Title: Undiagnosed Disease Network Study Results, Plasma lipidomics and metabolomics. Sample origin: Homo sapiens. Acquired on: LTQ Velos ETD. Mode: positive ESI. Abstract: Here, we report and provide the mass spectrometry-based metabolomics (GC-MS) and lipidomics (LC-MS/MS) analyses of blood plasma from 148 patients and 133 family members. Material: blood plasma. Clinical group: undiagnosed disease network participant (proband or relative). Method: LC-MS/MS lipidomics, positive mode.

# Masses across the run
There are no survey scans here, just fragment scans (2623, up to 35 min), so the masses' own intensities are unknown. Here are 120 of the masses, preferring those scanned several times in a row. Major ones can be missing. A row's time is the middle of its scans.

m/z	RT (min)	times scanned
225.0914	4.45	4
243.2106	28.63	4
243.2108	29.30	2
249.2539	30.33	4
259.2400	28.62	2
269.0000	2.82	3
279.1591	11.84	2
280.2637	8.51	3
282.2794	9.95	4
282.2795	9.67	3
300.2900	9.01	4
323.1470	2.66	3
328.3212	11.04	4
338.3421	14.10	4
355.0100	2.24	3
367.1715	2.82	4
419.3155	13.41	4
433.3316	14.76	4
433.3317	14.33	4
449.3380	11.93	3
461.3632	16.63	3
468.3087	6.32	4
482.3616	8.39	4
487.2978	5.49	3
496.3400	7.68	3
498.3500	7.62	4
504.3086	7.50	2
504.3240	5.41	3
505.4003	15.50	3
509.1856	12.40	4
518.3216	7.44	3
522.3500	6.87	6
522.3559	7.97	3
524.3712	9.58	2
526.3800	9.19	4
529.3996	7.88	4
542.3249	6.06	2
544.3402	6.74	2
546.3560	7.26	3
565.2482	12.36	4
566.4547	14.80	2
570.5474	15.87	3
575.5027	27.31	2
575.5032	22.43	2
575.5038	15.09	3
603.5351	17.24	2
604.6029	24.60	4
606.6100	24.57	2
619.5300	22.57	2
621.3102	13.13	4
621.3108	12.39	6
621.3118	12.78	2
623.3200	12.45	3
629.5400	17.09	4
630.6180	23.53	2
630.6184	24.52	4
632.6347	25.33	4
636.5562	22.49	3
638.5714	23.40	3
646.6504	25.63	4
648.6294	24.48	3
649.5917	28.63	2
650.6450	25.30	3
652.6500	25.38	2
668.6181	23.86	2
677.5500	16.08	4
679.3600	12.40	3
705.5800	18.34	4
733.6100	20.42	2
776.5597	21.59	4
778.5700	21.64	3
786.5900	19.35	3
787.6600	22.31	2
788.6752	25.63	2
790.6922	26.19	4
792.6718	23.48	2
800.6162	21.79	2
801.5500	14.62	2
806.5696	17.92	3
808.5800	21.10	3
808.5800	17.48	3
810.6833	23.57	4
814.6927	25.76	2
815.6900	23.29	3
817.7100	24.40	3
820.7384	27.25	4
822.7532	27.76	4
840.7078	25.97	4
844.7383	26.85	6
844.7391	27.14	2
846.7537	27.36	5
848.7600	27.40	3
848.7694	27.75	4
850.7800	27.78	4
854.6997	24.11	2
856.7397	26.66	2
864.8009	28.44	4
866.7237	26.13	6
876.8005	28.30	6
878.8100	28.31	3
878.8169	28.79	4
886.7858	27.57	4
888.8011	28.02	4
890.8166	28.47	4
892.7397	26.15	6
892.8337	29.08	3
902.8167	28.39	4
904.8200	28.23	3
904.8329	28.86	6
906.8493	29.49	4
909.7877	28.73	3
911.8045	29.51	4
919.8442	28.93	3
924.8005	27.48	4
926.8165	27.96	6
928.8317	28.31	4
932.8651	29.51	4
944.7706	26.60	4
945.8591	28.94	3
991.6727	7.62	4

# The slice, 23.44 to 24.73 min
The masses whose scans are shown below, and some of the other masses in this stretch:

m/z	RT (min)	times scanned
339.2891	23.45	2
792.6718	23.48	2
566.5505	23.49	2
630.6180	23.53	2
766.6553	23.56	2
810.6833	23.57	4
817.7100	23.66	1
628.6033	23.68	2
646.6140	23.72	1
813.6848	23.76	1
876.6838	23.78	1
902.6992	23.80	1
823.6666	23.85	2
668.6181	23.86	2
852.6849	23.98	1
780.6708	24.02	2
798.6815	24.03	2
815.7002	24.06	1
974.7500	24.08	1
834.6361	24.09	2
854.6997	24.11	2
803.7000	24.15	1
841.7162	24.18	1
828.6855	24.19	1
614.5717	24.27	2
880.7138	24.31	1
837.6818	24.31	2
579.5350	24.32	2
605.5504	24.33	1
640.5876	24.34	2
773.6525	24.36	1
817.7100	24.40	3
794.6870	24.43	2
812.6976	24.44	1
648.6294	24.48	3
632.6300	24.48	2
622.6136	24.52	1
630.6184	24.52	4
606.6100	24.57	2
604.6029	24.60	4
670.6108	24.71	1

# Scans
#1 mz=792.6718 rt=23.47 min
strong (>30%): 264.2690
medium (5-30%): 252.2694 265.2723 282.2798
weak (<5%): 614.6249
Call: Probably HexCer 42:2;O2, C48H91NO8, as [M+H-H2O]+. (p = 0.82).
Fragment ions: 252.2694 C17H34N+ | 264.2690 C18H34N+ | 282.2798 C18H36NO+ | 614.6249 C42H80NO+

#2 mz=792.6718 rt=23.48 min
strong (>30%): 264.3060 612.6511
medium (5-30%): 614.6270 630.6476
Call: Ion formula C48H90NO7+; adduct and structure open. A better scan would help confirm this.

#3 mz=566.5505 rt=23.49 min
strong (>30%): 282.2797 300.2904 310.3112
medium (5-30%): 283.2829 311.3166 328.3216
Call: Likely formula C36H71NO3 ([M+H]+, ion C36H72NO3+). (p = 0.99). Class: Fatty Acyls.
Fragment ions: 282.2797 C18H36NO+ | 300.2904 C18H38NO2+ | 310.3112 C20H40NO+ | 328.3216 C20H42NO2+
Ranked candidates for C36H71NO3 [M+H]+: N-hexadecanoyl-N-(2-hydroxyethyl)octadecanamide, CCCCCCCCCCCCCCCCCC(=O)N(CCO)C(=O)CCCCCCCCCCCCCCC (6%) | CCCCCCCCCCCCCCCCCC(=O)NCCOC(=O)CCCCCCCCCCCCCCC (in silico) (3%) | CCCCCCCCCCCCCCCCCC(=O)OCCNC(=O)CCCCCCCCCCCCCCC (in silico) (3%) | not listed (88%)

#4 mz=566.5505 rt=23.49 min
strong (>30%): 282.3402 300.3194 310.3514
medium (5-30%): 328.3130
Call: Tentative composition C36H72NO3+. A better scan would help confirm this. Some main peaks are unassigned, so the spectrum may be mixed.

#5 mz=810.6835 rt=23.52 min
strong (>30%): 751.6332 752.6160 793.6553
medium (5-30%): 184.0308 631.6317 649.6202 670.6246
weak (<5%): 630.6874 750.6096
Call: Tentative composition C48H92NO8+. A better scan would help confirm this. (p = 0.77).
Fragment ions: 670.6246 C45H82O3+• | 751.6332 C45H85NO7+• | 752.6160 C45H84O8+• | 793.6553 C48H89O8+ loss of NH3

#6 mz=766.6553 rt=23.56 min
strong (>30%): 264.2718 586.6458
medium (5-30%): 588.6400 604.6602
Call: Ion formula C46H88NO7+; adduct and structure open. A better scan would help confirm this.

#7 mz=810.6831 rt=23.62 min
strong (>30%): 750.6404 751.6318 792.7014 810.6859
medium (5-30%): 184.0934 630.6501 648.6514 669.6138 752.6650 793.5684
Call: Tentatively the lipid HexCer 42:2;O2 (C48H91NO8, [M+H]+). A better scan would help confirm this. (p = 0.65).
Fragment ions: 750.6404 C46H86O7+• | 751.6318 C45H85NO7+• | 810.6859 C48H92NO8+ (precursor)

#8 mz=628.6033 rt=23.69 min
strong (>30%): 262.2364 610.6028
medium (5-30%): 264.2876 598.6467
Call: Likely inorganic or metal-containing ion. A better scan would help confirm this. (p = 0.78)

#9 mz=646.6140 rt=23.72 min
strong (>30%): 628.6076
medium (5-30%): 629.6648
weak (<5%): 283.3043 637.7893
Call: Tentative composition C42H80NO3+.

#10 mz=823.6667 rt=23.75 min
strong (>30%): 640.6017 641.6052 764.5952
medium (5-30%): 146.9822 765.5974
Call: Likely formula C46H93N2O6P ([M+Na]+, ion C46H93N2NaO6P+). (p = 0.90). Class: Sphingolipids.
Fragment ions: 146.9822 C2H5NaO4P+ | 764.5952 C43H84NNaO6P+ loss of C3H9N

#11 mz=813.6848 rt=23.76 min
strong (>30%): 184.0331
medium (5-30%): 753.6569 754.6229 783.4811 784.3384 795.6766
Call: Tentative composition C47H94N2O6P+. A better scan would help confirm this. Some main peaks are unassigned, so the spectrum may be mixed.

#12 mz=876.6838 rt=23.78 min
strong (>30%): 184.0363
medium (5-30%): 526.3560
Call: Likely formula C52H94NO7P ([M+H]+, ion C52H95NO7P+). A better scan would help confirm this. (p = 0.75).
Fragment ions: 184.0363 C4H11NO5P+

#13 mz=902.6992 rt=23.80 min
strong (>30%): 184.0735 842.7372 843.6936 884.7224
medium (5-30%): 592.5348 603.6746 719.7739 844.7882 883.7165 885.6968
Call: Probably PC O-46:7, C54H96NO7P, as [M+H]+.

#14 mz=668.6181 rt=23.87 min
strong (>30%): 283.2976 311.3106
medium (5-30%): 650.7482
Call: Ion formula C41H82NO5+; adduct and structure open. A better scan would help confirm this.

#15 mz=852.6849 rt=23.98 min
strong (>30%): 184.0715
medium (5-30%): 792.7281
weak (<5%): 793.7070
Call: Tentative composition C50H95NO7P+.

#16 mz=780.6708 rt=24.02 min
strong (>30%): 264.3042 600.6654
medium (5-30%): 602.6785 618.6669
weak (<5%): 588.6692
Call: Ion formula C47H90NO7+; adduct and structure open. A better scan would help confirm this.

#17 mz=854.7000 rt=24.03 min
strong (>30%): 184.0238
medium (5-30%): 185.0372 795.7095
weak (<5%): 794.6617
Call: Tentative composition C50H97NO7P+. A better scan would help confirm this.

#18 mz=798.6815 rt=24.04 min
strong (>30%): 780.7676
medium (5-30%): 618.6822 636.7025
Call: Ion formula C47H92NO8+; adduct and structure open. A better scan would help confirm this. Some main peaks are unassigned, so the spectrum may be mixed.

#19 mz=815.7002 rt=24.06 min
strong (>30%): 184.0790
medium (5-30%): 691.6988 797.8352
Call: Ion formula C47H96N2O6P+; adduct and structure open. Some main peaks are unassigned, so the spectrum may be mixed.

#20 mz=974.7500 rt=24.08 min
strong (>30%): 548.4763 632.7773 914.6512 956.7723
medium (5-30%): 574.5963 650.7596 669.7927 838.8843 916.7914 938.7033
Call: Tentative composition C54H104NO13+. A better scan would help confirm this.

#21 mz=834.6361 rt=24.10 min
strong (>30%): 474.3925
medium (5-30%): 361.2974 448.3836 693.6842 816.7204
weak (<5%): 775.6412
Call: Tentative composition C49H89NO7P+.

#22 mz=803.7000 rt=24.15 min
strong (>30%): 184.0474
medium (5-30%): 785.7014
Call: Ion formula C46H96N2O6P+; adduct and structure open. A better scan would help confirm this.

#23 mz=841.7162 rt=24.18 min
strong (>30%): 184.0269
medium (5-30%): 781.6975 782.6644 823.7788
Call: Ion formula C49H98N2O6P+; adduct and structure open. A better scan would help confirm this.

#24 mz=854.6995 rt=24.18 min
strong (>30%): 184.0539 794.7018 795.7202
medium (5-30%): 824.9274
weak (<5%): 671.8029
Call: Tentative composition C50H97NO7P+. A better scan would help confirm this.

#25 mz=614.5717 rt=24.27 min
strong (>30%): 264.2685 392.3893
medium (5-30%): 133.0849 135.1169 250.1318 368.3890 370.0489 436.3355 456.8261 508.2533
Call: Ion formula C37H76NO5+; adduct and structure open. (p = 0.95). Class: Glycerolipids. A better scan would help confirm this.
Fragment ions: 135.1169 C10H15+ | 264.2685 C18H34N+ | 368.3890 C24H50NO+

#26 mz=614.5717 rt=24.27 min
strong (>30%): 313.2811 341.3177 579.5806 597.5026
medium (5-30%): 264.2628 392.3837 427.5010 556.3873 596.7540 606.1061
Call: Ion formula C37H76NO5+; adduct and structure open. A better scan would help confirm this.

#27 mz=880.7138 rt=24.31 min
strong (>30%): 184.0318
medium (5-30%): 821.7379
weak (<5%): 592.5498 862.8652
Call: Probably PC O-44:4, C52H98NO7P, as [M+H]+. A better scan would help confirm this. (p = 0.75)

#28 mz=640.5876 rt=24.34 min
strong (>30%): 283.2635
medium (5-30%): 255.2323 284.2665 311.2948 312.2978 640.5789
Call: Tentative composition C39H78NO5+.
Fragment ions: 255.2323 C16H31O2+ | 283.2635 C18H35O2+ | 311.2948 C20H39O2+

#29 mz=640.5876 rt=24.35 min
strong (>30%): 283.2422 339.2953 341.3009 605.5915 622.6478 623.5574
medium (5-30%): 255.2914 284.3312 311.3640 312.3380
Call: Tentative composition C39H78NO5+.

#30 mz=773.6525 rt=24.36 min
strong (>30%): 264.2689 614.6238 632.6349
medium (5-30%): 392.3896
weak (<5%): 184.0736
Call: Probably PE-Cer 42:1;O2, C44H89N2O6P, as [M+H]+. (p = 0.73).
Fragment ions: 184.0736 C5H15NO4P+ | 264.2689 C18H34N+ | 392.3896 C26H50NO+ | 614.6238 C42H80NO+ | 632.6349 C42H82NO2+

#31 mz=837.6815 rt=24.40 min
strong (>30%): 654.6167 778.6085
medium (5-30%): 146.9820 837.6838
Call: Probably SM 42:1;O2, C47H95N2O6P, as [M+Na]+. (p = 0.83).
Fragment ions: 146.9820 C2H5NaO4P+ | 778.6085 C44H86NNaO6P+ loss of C3H9N | 837.6838 C47H95N2NaO6P+ (precursor)

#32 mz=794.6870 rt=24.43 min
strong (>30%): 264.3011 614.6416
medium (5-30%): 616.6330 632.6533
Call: Ion formula C48H92NO7+; adduct and structure open. A better scan would help confirm this.

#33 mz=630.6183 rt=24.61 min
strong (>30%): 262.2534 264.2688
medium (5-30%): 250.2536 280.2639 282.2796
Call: Cer 42:2;O2, C42H81NO3, [M+H-H2O]+; ceramide by its class-specific fragments.
Fragment ions: 250.2536 C17H32N+ | 262.2534 C18H32N+ | 264.2688 C18H34N+ | 280.2639 C18H34NO+ | 282.2796 C18H36NO+

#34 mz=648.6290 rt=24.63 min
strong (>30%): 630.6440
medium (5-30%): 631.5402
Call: Tentative composition C42H82NO3+. A better scan would help confirm this. Some main peaks are unassigned, so the spectrum may be mixed.

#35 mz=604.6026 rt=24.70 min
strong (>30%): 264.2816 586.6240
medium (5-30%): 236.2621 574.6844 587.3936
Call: Ion formula C40H78NO2+; adduct and structure open. A better scan would help confirm this. Some main peaks are unassigned, so the spectrum may be mixed.

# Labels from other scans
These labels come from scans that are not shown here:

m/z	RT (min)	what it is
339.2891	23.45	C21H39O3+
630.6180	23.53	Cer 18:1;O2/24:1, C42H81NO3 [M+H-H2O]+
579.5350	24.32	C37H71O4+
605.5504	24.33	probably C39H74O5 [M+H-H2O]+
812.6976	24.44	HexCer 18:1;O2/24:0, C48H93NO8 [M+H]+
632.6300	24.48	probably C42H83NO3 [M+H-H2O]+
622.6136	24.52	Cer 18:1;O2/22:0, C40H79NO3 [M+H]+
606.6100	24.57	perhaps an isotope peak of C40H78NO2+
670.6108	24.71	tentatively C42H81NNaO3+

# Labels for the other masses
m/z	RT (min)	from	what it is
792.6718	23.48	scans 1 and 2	likely HexCer 42:2;O2, C48H91NO8 [M+H-H2O]+
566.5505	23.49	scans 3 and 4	probably C36H71NO3 [M+H]+
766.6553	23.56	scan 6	probably C46H88NO7+
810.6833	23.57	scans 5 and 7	tentatively HexCer 42:2;O2, C48H91NO8 [M+H]+
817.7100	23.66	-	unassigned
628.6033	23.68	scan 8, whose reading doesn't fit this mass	unassigned
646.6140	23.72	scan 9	tentatively C42H80NO3+
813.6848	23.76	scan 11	tentatively C47H94N2O6P+ (the spectrum may be mixed)
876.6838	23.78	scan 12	probably C52H94NO7P [M+H]+
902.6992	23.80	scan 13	likely PC O-46:7, C54H96NO7P [M+H]+
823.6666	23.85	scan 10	probably C46H93N2O6P [M+Na]+
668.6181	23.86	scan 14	probably C41H82NO5+
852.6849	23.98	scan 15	tentatively C50H95NO7P+
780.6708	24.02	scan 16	probably C47H90NO7+
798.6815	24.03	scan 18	probably C47H92NO8+ (the spectrum may be mixed)
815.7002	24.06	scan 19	probably C47H96N2O6P+ (the spectrum may be mixed)
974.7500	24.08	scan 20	tentatively C54H104NO13+
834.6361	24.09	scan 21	tentatively C49H89NO7P+
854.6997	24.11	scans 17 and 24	tentatively C50H97NO7P+
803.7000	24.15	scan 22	probably C46H96N2O6P+
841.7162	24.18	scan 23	probably C49H98N2O6P+
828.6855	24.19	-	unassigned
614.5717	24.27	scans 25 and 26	probably C37H76NO5+
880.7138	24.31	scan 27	likely PC O-44:4, C52H98NO7P [M+H]+
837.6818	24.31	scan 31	likely SM 42:1;O2, C47H95N2O6P [M+Na]+
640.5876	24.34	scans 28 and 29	tentatively C39H78NO5+
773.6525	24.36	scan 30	likely PE-Cer 42:1;O2, C44H89N2O6P [M+H]+
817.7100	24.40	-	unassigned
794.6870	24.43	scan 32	probably C48H92NO7+
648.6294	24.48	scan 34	tentatively C42H82NO3+ (the spectrum may be mixed)
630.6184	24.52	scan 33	Cer 42:2;O2, C42H81NO3 [M+H-H2O]+
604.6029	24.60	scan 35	probably C40H78NO2+ (the spectrum may be mixed)